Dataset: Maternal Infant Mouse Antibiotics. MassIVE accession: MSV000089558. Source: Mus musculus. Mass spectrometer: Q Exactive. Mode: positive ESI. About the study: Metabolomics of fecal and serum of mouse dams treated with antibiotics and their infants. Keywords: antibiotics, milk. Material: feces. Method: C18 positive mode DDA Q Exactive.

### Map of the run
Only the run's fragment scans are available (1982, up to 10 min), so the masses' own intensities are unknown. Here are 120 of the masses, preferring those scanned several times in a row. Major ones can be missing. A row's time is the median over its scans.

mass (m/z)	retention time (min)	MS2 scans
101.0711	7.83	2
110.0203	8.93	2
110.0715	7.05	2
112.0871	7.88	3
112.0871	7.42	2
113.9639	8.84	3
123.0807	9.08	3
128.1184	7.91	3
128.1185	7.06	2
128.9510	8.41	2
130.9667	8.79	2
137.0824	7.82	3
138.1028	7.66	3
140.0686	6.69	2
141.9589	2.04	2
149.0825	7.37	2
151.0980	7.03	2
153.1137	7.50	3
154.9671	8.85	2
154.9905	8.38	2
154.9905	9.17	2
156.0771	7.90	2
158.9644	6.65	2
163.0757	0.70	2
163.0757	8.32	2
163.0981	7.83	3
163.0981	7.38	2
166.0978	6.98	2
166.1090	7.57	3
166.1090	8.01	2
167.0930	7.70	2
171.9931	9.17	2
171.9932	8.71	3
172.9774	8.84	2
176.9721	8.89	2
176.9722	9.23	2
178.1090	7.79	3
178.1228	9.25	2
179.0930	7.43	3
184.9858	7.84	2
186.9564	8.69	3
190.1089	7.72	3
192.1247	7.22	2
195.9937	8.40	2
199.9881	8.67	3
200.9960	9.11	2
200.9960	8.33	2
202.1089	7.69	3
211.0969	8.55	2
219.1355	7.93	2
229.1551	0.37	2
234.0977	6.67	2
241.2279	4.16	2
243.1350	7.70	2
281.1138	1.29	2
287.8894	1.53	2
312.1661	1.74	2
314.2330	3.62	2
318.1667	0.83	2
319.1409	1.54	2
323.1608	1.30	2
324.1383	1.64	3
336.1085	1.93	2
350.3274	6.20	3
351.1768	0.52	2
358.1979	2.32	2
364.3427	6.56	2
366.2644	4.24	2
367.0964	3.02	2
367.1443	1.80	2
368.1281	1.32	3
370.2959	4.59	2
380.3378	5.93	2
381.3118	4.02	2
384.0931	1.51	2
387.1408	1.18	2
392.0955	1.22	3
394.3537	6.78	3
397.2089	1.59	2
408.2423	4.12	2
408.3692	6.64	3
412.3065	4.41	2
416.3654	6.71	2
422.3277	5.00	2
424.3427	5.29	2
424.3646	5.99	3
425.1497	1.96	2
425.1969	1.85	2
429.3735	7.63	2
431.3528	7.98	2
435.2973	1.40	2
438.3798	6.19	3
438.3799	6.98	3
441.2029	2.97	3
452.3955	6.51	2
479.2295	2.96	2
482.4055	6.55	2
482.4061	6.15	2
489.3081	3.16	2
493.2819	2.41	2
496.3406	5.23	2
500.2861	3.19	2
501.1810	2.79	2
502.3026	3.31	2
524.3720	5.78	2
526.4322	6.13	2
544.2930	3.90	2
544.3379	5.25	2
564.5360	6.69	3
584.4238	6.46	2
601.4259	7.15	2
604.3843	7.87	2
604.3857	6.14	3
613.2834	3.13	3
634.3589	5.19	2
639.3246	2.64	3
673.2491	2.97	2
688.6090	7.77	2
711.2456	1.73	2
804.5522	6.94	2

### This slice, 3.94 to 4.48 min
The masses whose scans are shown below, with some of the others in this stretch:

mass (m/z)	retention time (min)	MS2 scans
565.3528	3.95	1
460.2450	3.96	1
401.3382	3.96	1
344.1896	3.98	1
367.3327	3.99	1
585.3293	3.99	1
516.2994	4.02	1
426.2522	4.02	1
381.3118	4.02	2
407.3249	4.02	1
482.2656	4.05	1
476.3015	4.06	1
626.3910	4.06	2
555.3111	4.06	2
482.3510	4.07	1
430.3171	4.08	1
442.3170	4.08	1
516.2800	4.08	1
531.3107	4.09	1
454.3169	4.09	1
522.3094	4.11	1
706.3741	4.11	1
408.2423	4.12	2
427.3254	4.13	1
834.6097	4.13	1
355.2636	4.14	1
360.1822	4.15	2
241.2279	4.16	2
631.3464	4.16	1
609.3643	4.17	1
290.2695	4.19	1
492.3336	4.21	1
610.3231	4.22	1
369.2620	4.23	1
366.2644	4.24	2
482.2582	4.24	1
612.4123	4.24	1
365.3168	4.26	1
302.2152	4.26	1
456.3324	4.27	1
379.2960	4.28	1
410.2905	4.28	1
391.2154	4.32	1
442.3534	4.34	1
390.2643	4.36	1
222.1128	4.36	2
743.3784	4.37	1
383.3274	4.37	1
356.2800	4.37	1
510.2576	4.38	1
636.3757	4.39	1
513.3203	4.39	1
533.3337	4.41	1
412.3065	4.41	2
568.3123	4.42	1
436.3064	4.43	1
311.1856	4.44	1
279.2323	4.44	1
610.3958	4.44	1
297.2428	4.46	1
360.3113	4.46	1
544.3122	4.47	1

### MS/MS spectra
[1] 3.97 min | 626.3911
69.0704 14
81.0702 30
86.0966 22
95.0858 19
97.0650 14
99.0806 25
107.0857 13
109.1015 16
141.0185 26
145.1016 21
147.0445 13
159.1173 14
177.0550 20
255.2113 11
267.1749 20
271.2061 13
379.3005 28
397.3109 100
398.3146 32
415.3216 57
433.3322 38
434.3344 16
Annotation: Ion formula probably C33H56NO10+.
Peak assignments: 433.3322 C27H45O4+ loss of C6H11NO6; 415.3216 C27H43O3+; 397.3109 C27H41O2+; 271.2061 C19H27O+; 267.1749 C19H23O+; 255.2113 C19H27+; 177.0550 C10H9O3+; 159.1173 C12H15+; 147.0445 C9H7O2+; 145.1016 C11H13+; 141.0185 C6H5O4+; 109.1015 C8H13+; 107.0857 C8H11+; 99.0806 C6H11O+; 97.0650 C6H9O+; 95.0858 C7H11+; 81.0702 C6H9+; 69.0704 C5H9+

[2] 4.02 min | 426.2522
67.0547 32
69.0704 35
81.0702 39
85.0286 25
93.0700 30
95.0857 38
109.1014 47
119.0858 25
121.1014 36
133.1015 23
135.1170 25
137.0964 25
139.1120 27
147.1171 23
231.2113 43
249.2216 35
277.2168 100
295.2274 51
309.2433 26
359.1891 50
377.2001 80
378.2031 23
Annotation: Ion C19H40NO7S+, likely [M+NH4]+ of C19H36O7S; structure open.
Peak assignments: 377.2001 C18H33O6S+; 359.1891 C18H31O5S+; 295.2274 C18H31O3+; 277.2168 C18H29O2+; 249.2216 C17H29O+; 231.2113 C17H27+; 147.1171 C11H15+; 139.1120 C9H15O+; 137.0964 C9H13O+; 135.1170 C10H15+; 133.1015 C10H13+; 121.1014 C9H13+; 119.0858 C9H11+; 109.1014 C8H13+; 95.0857 C7H11+; 93.0700 C7H9+; 85.0286 C4H5O2+; 81.0702 C6H9+; 69.0704 C5H9+; 67.0547 C5H7+

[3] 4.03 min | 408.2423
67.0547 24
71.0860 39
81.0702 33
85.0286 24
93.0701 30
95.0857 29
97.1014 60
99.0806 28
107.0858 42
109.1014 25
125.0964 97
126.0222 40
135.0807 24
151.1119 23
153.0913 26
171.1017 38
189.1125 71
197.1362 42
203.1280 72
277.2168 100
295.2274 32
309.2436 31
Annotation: Ion formula probably C19H38NO6S+. Another ion of the same compound would help confirm this.
Peak assignments: 309.2436 C19H33O3+; 295.2274 C18H31O3+; 277.2168 C18H29O2+; 203.1280 C10H19O4+; 197.1362 C12H21S+; 189.1125 C9H17O4+; 171.1017 C9H15O3+; 153.0913 C9H13O2+; 151.1119 C10H15O+; 135.0807 C9H11O+; 126.0222 C2H8NO3S+; 125.0964 C8H13O+; 109.1014 C8H13+; 107.0858 C8H11+; 99.0806 C6H11O+; 97.1014 C7H13+; 95.0857 C7H11+; 93.0701 C7H9+; 85.0286 C4H5O2+; 81.0702 C6H9+; 71.0860 C5H11+; 67.0547 C5H7+

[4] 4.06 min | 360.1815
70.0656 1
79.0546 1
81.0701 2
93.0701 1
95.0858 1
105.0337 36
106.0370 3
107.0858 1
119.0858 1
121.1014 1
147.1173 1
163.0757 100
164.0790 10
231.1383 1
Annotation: Likely Di(propylene glycol) dibenzoate, CC(COCC(C)OC(=O)c1ccccc1)OC(=O)c1ccccc1 or a close isomer (C20H22O5, [M+NH4]+). Likely class: Benzene and substituted derivatives.
Peak assignments: 163.0757 C10H11O2+ loss of C10H15NO3; 105.0337 C7H5O+
Structure candidates for C20H22O5 [M+NH4]+, most likely first: Di(propylene glycol) dibenzoate, CC(COCC(C)OC(=O)c1ccccc1)OC(=O)c1ccccc1, p=31%; 2-(2-benzoyloxypropoxy)propyl benzoate, CC(COC(=O)c1ccccc1)OCC(C)OC(=O)c1ccccc1, p=14%; 2-(1-benzoyloxypropan-2-yloxy)propyl benzoate, CC(COC(=O)c1ccccc1)OC(C)COC(=O)c1ccccc1, p=6%; 3-(3-benzoyloxypropoxy)propyl benzoate, O=C(OCCCOCCCOC(=O)c1ccccc1)c1ccccc1, p=4%; other, p=45%

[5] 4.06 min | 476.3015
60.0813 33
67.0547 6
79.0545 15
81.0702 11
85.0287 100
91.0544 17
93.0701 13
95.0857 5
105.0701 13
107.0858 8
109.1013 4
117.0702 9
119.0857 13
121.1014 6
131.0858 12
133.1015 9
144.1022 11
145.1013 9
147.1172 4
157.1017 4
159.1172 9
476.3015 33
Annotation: The ion is C27H42NO6+. Likely class: Fatty Acyls.
Peak assignments: 476.3015 C27H42NO6+ (precursor); 159.1172 C12H15+; 157.1017 C12H13+; 147.1172 C11H15+; 145.1013 C11H13+; 144.1022 C7H14NO2+; 133.1015 C10H13+; 131.0858 C10H11+; 121.1014 C9H13+; 119.0857 C9H11+; 117.0702 C9H9+; 109.1013 C8H13+; 107.0858 C8H11+; 105.0701 C8H9+; 95.0857 C7H11+; 93.0701 C7H9+; 91.0544 C7H7+; 85.0287 C4H5O2+; 81.0702 C6H9+; 79.0545 C6H7+; 67.0547 C5H7+; 60.0813 C3H10N+

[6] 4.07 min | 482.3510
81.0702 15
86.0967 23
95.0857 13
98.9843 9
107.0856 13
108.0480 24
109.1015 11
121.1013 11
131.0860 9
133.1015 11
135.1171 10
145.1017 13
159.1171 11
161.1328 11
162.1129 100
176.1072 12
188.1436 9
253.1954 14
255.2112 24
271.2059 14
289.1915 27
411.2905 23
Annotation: Formula candidates: C24H52NO6S+ 0.08. Fragments with one fitting formula: 162.1129 C7H16NO3+, 161.1328 C12H17+, 159.1171 C12H15+, 145.1017 C11H13+, 135.1171 C10H15+, 133.1015 C10H13+, 131.0860 C10H11+, 121.1013 C9H13+, 109.1015 C8H13+, 107.0856 C8H11+, 95.0857 C7H11+, 86.0967 C5H12N+, 81.0702 C6H9+. Possible markers: 86.0967 (leucine or isoleucine immonium).

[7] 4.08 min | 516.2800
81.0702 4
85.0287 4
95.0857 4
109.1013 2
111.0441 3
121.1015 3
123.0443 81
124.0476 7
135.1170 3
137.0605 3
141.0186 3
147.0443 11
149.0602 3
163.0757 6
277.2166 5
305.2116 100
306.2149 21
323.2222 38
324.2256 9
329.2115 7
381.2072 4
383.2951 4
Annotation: Ion C25H42NO10+, likely [M+NH4]+ of C25H38O10; structure open.
Peak assignments: 381.2072 C24H29O4+; 323.2222 C19H31O4+ loss of C6H11NO6; 305.2116 C19H29O3+; 277.2166 C18H29O2+; 163.0757 C10H11O2+; 147.0443 C9H7O2+; 123.0443 C7H7O2+; 95.0857 C7H11+; 85.0287 C4H5O2+

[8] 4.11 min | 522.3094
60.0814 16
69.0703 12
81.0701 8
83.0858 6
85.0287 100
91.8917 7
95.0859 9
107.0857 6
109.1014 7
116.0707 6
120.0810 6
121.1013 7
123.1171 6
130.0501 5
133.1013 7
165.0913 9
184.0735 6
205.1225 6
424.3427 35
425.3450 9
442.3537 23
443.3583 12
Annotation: Formula candidates: C25H48NO8S+ 0.32. Losses from the precursor: SO3 to 442.3537. Fragments with one fitting formula: 165.0913 C10H13O2+, 133.1013 C10H13+, 123.1171 C9H15+, 121.1013 C9H13+, 120.0810 C8H10N+, 116.0707 C5H10NO2+, 109.1014 C8H13+, 107.0857 C8H11+, 95.0859 C7H11+, 85.0287 C4H5O2+, 83.0858 C6H11+, 81.0701 C6H9+, 69.0703 C5H9+, 60.0814 C3H10N+. Possible markers: 85.0287 (the acylcarnitine marker).

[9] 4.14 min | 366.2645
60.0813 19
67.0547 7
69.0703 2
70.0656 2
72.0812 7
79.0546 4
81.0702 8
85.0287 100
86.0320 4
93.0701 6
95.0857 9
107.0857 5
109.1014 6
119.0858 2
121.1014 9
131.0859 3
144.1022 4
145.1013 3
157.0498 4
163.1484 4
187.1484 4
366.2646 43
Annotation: The ion is C21H36NO4+. Likely class: Fatty Acyls.
Peak assignments: 366.2646 C21H36NO4+ (precursor); 187.1484 C14H19+ loss of C7H17NO4; 163.1484 C12H19+; 121.1014 C9H13+; 109.1014 C8H13+; 107.0857 C8H11+; 95.0857 C7H11+; 93.0701 C7H9+; 85.0287 C4H5O2+; 81.0702 C6H9+; 72.0812 C4H10N+; 67.0547 C5H7+; 60.0813 C3H10N+

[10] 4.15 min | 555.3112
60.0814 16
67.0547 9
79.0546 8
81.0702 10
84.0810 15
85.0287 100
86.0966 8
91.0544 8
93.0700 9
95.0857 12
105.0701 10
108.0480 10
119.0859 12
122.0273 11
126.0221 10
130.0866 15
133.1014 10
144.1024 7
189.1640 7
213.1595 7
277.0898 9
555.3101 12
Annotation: Formula candidates: C28H47N2O7S+ 0.60. Under C28H47N2O7S+: fragment formulas: 277.0898 C15H17O3S+, 213.1595 C11H21N2O2+, 189.1640 C14H21+, 144.1024 C7H14NO2+, 133.1014 C10H13+, 130.0866 C6H12NO2+, 126.0221 C2H8NO3S+, 122.0273 C3H8NO2S+, 119.0859 C9H11+, 108.0480 C3H10NOS+, 105.0701 C8H9+, 95.0857 C7H11+, 93.0700 C7H9+, 91.0544 C7H7+, 86.0966 C5H12N+, 85.0287 C4H5O2+, 84.0810 C5H10N+, 81.0702 C6H9+, 79.0546 C6H7+, 67.0547 C5H7+, 60.0814 C3H10N+.

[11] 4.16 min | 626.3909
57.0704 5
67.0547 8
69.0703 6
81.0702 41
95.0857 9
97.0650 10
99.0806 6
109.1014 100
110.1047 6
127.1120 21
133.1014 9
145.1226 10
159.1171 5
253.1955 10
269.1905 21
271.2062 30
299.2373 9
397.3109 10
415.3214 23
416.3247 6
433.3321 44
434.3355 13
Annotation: Ion C33H56NO10+, likely [M+NH4]+ of C33H52O10; structure open. Likely class: Steroids and steroid derivatives.
Peak assignments: 433.3321 C27H45O4+ loss of C6H11NO6; 415.3214 C27H43O3+; 397.3109 C27H41O2+; 299.2373 C21H31O+; 271.2062 C19H27O+; 269.1905 C19H25O+; 253.1955 C19H25+; 159.1171 C12H15+; 145.1226 C8H17O2+; 133.1014 C10H13+; 127.1120 C8H15O+; 109.1014 C8H13+; 99.0806 C6H11O+; 97.0650 C6H9O+; 95.0857 C7H11+; 81.0702 C6H9+; 69.0703 C5H9+; 67.0547 C5H7+; 57.0704 C4H9+

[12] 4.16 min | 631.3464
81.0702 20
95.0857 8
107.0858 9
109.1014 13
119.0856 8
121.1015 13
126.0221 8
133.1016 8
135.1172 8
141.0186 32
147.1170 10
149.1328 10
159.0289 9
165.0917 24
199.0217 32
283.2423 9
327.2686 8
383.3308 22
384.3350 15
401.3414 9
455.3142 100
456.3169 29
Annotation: Ion C33H52NaO10+, likely [M+Na]+ of C33H52O10; structure open.
Peak assignments: 455.3142 C27H44NaO4+ loss of C6H8O6; 401.3414 C27H45O2+; 383.3308 C27H43O+; 327.2686 C23H35O+; 283.2423 C21H31+; 199.0217 C6H8NaO6+; 165.0917 C10H13O2+; 159.0289 C6H7O5+; 149.1328 C11H17+; 147.1170 C11H15+; 141.0186 C6H5O4+; 135.1172 C10H15+; 133.1016 C10H13+; 121.1015 C9H13+; 119.0856 C9H11+; 109.1014 C8H13+; 107.0858 C8H11+; 95.0857 C7H11+; 81.0702 C6H9+

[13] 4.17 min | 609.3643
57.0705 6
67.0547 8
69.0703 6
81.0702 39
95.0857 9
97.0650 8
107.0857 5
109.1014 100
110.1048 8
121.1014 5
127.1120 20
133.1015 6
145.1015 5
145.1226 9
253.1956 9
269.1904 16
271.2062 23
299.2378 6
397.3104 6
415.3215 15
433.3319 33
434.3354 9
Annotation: Elutes with scan 12, and the two masses fit one molecule, C33H52O10, as [M+Na]+ there and [M+H]+ here. The ion is then C33H53O10+.
Peak assignments: 433.3319 C27H45O4+ loss of C6H8O6; 415.3215 C27H43O3+ loss of C6H10O7; 397.3104 C27H41O2+; 299.2378 C21H31O+; 271.2062 C19H27O+; 269.1904 C19H25O+; 253.1956 C19H25+; 145.1226 C8H17O2+; 145.1015 C11H13+; 133.1015 C10H13+; 127.1120 C8H15O+; 121.1014 C9H13+; 109.1014 C8H13+; 107.0857 C8H11+; 97.0650 C6H9O+; 95.0857 C7H11+; 81.0702 C6H9+; 69.0703 C5H9+; 67.0547 C5H7+; 57.0705 C4H9+

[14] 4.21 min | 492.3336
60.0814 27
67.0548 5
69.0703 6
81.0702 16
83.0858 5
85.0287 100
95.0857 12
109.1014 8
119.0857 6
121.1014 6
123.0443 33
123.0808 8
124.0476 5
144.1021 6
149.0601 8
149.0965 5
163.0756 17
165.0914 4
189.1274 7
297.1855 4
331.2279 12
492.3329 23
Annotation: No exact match. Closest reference: CAR 20:4 ([M+H]+ 448.3421), shifted by +43.9898 (+CO2). Formula C28H45NO6, [M+H]+. The link is tentative.
Peak assignments: 492.3329 C28H46NO6+ (precursor); 165.0914 C10H13O2+; 163.0756 C10H11O2+; 149.0965 C10H13O+; 149.0601 C9H9O2+; 144.1021 C7H14NO2+; 123.0443 C7H7O2+; 121.1014 C9H13+; 119.0857 C9H11+; 109.1014 C8H13+; 95.0857 C7H11+; 85.0287 C4H5O2+; 83.0858 C6H11+; 81.0702 C6H9+; 69.0703 C5H9+; 67.0548 C5H7+; 60.0814 C3H10N+

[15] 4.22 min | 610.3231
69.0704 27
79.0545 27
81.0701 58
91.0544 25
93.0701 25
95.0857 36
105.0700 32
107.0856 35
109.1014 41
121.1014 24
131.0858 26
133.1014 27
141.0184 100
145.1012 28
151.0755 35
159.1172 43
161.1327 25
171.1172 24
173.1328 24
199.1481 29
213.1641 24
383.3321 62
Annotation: Ion formula probably C31H48NO11+.
Peak assignments: 383.3321 C27H43O+; 213.1641 C16H21+; 199.1481 C15H19+; 173.1328 C13H17+; 171.1172 C13H15+; 161.1327 C12H17+; 159.1172 C12H15+; 151.0755 C9H11O2+; 145.1012 C11H13+; 141.0184 C6H5O4+; 133.1014 C10H13+; 131.0858 C10H11+; 121.1014 C9H13+; 109.1014 C8H13+; 107.0856 C8H11+; 105.0700 C8H9+; 95.0857 C7H11+; 93.0701 C7H9+; 91.0544 C7H7+; 81.0701 C6H9+; 79.0545 C6H7+; 69.0704 C5H9+

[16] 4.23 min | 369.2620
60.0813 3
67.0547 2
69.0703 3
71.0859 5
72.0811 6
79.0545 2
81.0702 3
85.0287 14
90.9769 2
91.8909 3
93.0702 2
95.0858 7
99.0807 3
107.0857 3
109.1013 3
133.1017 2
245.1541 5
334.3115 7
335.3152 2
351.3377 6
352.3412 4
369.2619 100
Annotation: Ion C19H38NaO5+, likely [M+Na]+ of C19H38O5; structure open. Likely class: Fatty Acyls. Another ion of the same compound would help confirm this.
Peak assignments: 369.2619 C19H38NaO5+ (precursor); 133.1017 C10H13+; 109.1013 C8H13+; 107.0857 C8H11+; 99.0807 C6H11O+; 95.0858 C7H11+; 93.0702 C7H9+; 85.0287 C4H5O2+; 81.0702 C6H9+; 79.0545 C6H7+; 71.0859 C5H11+; 69.0703 C5H9+; 67.0547 C5H7+

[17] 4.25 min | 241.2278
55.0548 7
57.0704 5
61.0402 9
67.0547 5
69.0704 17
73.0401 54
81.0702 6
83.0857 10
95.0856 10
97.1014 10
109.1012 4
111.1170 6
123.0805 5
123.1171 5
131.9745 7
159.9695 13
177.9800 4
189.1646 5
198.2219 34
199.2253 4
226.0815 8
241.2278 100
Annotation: Ion C14H29N2O+, likely [M+H]+ of C14H28N2O; structure open.
Peak assignments: 241.2278 C14H29N2O+ (precursor); 198.2219 C13H28N+ loss of HNCO; 123.1171 C9H15+ loss of C5H14N2O; 123.0805 C8H11O+; 111.1170 C8H15+ loss of C6H14N2O; 109.1012 C8H13+ loss of C6H16N2O; 97.1014 C7H13+ loss of C7H16N2O; 95.0856 C7H11+ loss of C7H18N2O; 83.0857 C6H11+ loss of C8H18N2O; 81.0702 C6H9+ loss of C8H20N2O; 73.0401 C2H5N2O+ loss of C12H24; 69.0704 C5H9+ loss of C9H20N2O; 67.0547 C5H7+ loss of C9H22N2O; 57.0704 C4H9+ loss of C10H20N2O; 55.0548 C4H7+ loss of C10H22N2O
Structure candidates for C14H28N2O [M+H]+, most likely first: 5,5-dipentyl-1,3-diazinan-2-one, CCCCCC1(CCCCC)CNC(=O)NC1, p=8%; 4-undecylimidazolidin-2-one, CCCCCCCCCCCC1CNC(=O)N1, p=8%; other, p=84%

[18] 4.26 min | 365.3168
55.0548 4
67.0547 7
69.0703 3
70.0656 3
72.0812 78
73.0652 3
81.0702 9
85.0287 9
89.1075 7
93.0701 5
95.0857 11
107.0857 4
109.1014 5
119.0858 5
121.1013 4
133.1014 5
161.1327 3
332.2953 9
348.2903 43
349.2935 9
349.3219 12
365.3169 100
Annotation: The ion is C22H41N2O2+.
Peak assignments: 365.3169 C22H41N2O2+ (precursor); 348.2903 C22H38NO2+ loss of NH3; 133.1014 C10H13+; 121.1013 C9H13+; 119.0858 C9H11+; 109.1014 C8H13+; 107.0857 C8H11+; 95.0857 C7H11+; 93.0701 C7H9+; 89.1075 C4H13N2+; 85.0287 C4H5O2+; 81.0702 C6H9+; 72.0812 C4H10N+; 70.0656 C4H8N+; 69.0703 C5H9+; 67.0547 C5H7+; 55.0548 C4H7+

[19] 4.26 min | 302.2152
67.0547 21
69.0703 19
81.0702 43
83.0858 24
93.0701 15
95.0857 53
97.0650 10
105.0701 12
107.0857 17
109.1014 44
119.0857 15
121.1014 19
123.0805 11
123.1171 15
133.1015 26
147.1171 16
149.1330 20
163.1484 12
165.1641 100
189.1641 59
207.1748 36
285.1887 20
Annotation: Ion formula probably C16H32NO2S+.
Peak assignments: 285.1887 C16H29O2S+ loss of NH3; 207.1748 C14H23O+; 189.1641 C14H21+; 165.1641 C12H21+ loss of C4H11NO2S; 163.1484 C12H19+; 149.1330 C11H17+; 147.1171 C11H15+; 133.1015 C10H13+; 123.1171 C9H15+ loss of C7H17NO2S; 123.0805 C8H11O+; 121.1014 C9H13+; 119.0857 C9H11+; 109.1014 C8H13+ loss of C8H19NO2S; 107.0857 C8H11+; 105.0701 C8H9+; 97.0650 C6H9O+; 95.0857 C7H11+; 93.0701 C7H9+; 83.0858 C6H11+; 81.0702 C6H9+; 69.0703 C5H9+; 67.0547 C5H7+

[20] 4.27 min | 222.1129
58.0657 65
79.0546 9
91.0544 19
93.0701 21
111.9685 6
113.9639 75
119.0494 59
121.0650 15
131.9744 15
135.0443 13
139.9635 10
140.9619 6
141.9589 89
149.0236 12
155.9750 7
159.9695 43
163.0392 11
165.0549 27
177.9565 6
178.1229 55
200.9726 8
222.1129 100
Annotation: Ion formula probably C12H16NO3+.
Peak assignments: 222.1129 C12H16NO3+ (precursor); 178.1229 C11H16NO+ loss of CO2; 165.0549 C9H9O3+ loss of C3H7N; 163.0392 C9H7O3+ loss of C3H9N; 149.0236 C8H5O3+ loss of C4H11N; 135.0443 C8H7O2+ loss of C4H9NO; 121.0650 C8H9O+ loss of C4H7NO2; 119.0494 C8H7O+ loss of C4H9NO2; 93.0701 C7H9+ loss of C5H7NO3; 91.0544 C7H7+ loss of C5H9NO3; 79.0546 C6H7+ loss of C6H9NO3; 58.0657 C3H8N+ loss of C9H8O3

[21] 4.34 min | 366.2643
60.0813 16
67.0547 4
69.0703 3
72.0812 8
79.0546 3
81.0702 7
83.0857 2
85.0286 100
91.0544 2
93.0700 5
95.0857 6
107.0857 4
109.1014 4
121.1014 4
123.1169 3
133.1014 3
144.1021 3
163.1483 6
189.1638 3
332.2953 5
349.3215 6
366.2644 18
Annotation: Tentatively the lipid CAR 14:3 (C21H35NO4, [M+H]+).
Peak assignments: 366.2644 C21H36NO4+ (precursor); 163.1483 C12H19+; 121.1014 C9H13+; 107.0857 C8H11+; 95.0857 C7H11+; 93.0700 C7H9+; 85.0286 C4H5O2+; 81.0702 C6H9+; 72.0812 C4H10N+; 60.0813 C3H10N+

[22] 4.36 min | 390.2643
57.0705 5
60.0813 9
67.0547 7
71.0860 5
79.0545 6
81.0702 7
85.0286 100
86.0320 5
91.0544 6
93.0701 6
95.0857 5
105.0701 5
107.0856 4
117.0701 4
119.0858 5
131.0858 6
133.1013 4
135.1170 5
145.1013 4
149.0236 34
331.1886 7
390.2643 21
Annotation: The ion is C23H36NO4+. Likely class: Fatty Acyls.
Peak assignments: 390.2643 C23H36NO4+ (precursor); 149.0236 C8H5O3+; 135.1170 C10H15+; 131.0858 C10H11+; 119.0858 C9H11+; 107.0856 C8H11+; 105.0701 C8H9+; 95.0857 C7H11+; 93.0701 C7H9+; 91.0544 C7H7+; 85.0286 C4H5O2+; 81.0702 C6H9+; 79.0545 C6H7+; 71.0860 C5H11+; 67.0547 C5H7+; 60.0813 C3H10N+; 57.0705 C4H9+

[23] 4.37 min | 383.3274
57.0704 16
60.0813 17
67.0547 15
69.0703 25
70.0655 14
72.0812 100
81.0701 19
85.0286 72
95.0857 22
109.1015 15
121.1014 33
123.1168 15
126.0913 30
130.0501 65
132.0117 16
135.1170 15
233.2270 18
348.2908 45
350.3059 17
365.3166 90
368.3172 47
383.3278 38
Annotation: Formula C22H42N2O3 ([M+H]+), rings plus double bonds: 3. No structure assigned.
Peak assignments: 383.3278 C22H43N2O3+ (precursor); 365.3166 C22H41N2O2+ loss of H2O; 348.2908 C22H38NO2+ loss of H2O + NH3; 233.2270 C17H29+ loss of C5H14N2O3; 135.1170 C10H15+; 130.0501 C5H8NO3+; 126.0913 C7H12NO+; 123.1168 C9H15+; 121.1014 C9H13+; 109.1015 C8H13+; 95.0857 C7H11+; 85.0286 C4H5O2+; 81.0701 C6H9+; 72.0812 C4H10N+; 70.0655 C4H8N+; 69.0703 C5H9+; 67.0547 C5H7+; 60.0813 C3H10N+; 57.0704 C4H9+

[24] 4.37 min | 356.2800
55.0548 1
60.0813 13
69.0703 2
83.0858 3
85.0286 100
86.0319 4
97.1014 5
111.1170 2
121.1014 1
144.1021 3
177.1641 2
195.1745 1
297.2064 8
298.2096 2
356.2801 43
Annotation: Fragments are those of a acylcarnitine. Mass fits CAR 13:1, C20H37NO4, as [M+H]+.
Peak assignments: 356.2801 C20H38NO4+ (precursor); 297.2064 C17H29O4+ loss of C3H9N; 97.1014 C7H13+; 85.0286 C4H5O2+; 60.0813 C3H10N+

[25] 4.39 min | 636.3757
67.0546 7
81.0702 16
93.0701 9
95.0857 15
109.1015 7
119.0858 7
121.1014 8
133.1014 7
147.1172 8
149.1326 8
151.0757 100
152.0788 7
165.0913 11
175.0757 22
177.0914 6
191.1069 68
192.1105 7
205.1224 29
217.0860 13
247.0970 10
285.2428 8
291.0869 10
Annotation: Ion C34H54NO10+, likely [M+NH4]+ of C34H50O10; structure open.
Peak assignments: 291.0869 C15H15O6+; 285.2428 C17H33O3+; 247.0970 C14H15O4+; 217.0860 C13H13O3+; 205.1224 C13H17O2+; 191.1069 C12H15O2+; 177.0914 C11H13O2+; 175.0757 C11H11O2+; 165.0913 C10H13O2+; 151.0757 C9H11O2+; 149.1326 C11H17+; 147.1172 C11H15+; 133.1014 C10H13+; 121.1014 C9H13+; 119.0858 C9H11+; 109.1015 C8H13+; 95.0857 C7H11+; 93.0701 C7H9+; 81.0702 C6H9+; 67.0546 C5H7+

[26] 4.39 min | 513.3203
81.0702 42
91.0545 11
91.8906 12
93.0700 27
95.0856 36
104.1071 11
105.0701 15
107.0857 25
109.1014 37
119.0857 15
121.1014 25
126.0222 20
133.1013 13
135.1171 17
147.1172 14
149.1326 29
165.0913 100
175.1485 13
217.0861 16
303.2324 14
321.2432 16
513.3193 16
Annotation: Fragments with one fitting formula: 165.0913 C10H13O2+, 149.1326 C11H17+, 147.1172 C11H15+, 135.1171 C10H15+, 133.1013 C10H13+, 121.1014 C9H13+, 119.0857 C9H11+, 109.1014 C8H13+, 107.0857 C8H11+, 105.0701 C8H9+, 104.1071 C5H14NO+, 95.0856 C7H11+, 93.0700 C7H9+, 91.0545 C7H7+, 81.0702 C6H9+.

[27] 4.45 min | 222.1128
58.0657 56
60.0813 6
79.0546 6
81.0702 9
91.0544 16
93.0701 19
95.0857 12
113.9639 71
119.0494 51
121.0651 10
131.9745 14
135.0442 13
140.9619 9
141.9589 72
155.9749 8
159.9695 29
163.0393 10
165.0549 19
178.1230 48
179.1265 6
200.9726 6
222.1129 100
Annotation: Ion formula probably C12H16NO3+.
Peak assignments: 222.1129 C12H16NO3+ (precursor); 178.1230 C11H16NO+ loss of CO2; 165.0549 C9H9O3+ loss of C3H7N; 163.0393 C9H7O3+ loss of C3H9N; 135.0442 C8H7O2+ loss of C4H9NO; 121.0651 C8H9O+ loss of C4H7NO2; 119.0494 C8H7O+ loss of C4H9NO2; 95.0857 C7H11+ loss of C5H5NO3; 93.0701 C7H9+ loss of C5H7NO3; 91.0544 C7H7+ loss of C5H9NO3; 81.0702 C6H9+ loss of C6H7NO3; 79.0546 C6H7+ loss of C6H9NO3; 60.0813 C3H10N+ loss of C9H6O3; 58.0657 C3H8N+ loss of C9H8O3

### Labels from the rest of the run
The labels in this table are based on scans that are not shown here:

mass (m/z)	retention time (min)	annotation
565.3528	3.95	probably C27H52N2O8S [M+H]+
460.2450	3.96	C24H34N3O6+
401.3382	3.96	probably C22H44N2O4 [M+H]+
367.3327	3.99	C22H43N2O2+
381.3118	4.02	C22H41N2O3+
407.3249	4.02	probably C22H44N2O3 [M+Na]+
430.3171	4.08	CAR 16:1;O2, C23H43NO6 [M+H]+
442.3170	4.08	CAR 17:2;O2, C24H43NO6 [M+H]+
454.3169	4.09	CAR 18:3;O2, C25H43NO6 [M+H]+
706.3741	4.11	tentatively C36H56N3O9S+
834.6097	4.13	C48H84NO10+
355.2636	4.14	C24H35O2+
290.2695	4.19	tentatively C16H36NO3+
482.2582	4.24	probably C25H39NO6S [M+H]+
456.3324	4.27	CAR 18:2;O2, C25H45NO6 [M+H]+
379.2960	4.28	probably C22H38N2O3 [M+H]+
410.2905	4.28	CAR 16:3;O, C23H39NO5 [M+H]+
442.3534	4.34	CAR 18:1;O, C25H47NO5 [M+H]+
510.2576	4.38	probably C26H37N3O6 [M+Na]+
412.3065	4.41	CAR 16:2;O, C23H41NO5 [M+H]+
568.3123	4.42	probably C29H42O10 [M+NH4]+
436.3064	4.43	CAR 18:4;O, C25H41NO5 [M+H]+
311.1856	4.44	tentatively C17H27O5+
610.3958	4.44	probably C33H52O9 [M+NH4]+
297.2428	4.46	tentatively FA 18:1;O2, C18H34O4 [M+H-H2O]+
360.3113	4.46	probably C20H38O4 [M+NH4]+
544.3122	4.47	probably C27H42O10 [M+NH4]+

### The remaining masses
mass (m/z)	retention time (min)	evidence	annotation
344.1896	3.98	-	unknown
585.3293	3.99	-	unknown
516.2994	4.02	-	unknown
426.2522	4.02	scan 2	probably C19H36O7S [M+NH4]+
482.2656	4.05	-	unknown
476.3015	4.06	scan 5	C27H42NO6+
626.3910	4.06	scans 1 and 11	probably C33H52O10 [M+NH4]+
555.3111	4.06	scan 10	unknown
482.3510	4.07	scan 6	unknown
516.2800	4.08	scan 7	probably C25H38O10 [M+NH4]+
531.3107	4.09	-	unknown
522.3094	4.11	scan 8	unknown
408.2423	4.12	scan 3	tentatively C19H38NO6S+
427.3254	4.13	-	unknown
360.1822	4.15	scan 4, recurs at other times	likely Di(propylene glycol) dibenzoate or an isomer, C20H22O5 [M+NH4]+, usually a lab contaminant (perhaps background, or a peak's tail)
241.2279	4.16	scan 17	probably C14H28N2O [M+H]+
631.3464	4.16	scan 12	probably C33H52O10 [M+Na]+
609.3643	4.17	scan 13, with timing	probably [M+H]+ of the molecule that gives 631.3464 (C33H52O10)
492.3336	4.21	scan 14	probably C28H45NO6 [M+H]+
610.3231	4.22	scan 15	tentatively C31H48NO11+
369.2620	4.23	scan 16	probably C19H38O5 [M+Na]+
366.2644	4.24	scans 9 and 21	tentatively CAR 14:3, C21H35NO4 [M+H]+
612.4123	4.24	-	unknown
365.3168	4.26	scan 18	C22H41N2O2+
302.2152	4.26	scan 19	tentatively C16H32NO2S+
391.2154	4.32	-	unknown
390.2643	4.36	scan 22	C23H36NO4+
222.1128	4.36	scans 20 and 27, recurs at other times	tentatively C12H16NO3+ (perhaps background, or a peak's tail)
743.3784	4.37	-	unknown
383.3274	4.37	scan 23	probably C22H42N2O3 [M+H]+
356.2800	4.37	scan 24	CAR 13:1, C20H37NO4 [M+H]+
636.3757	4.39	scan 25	probably C34H50O10 [M+NH4]+
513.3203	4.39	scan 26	unknown
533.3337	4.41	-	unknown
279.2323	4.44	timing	probably [M+H-2H2O]+ of the molecule that gives 297.2428 (tentatively FA 18:1;O2)

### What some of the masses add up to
- At 4.16 min, 2 masses probably come from one molecule, C33H52O10: 631.3464 [M+Na]+ and 609.3643 [M+H]+.
- At 4.46 min, 2 masses probably come from one molecule, tentatively FA 18:1;O2 (C18H34O4): 297.2428 [M+H-H2O]+ and 279.2323 [M+H-2H2O]+.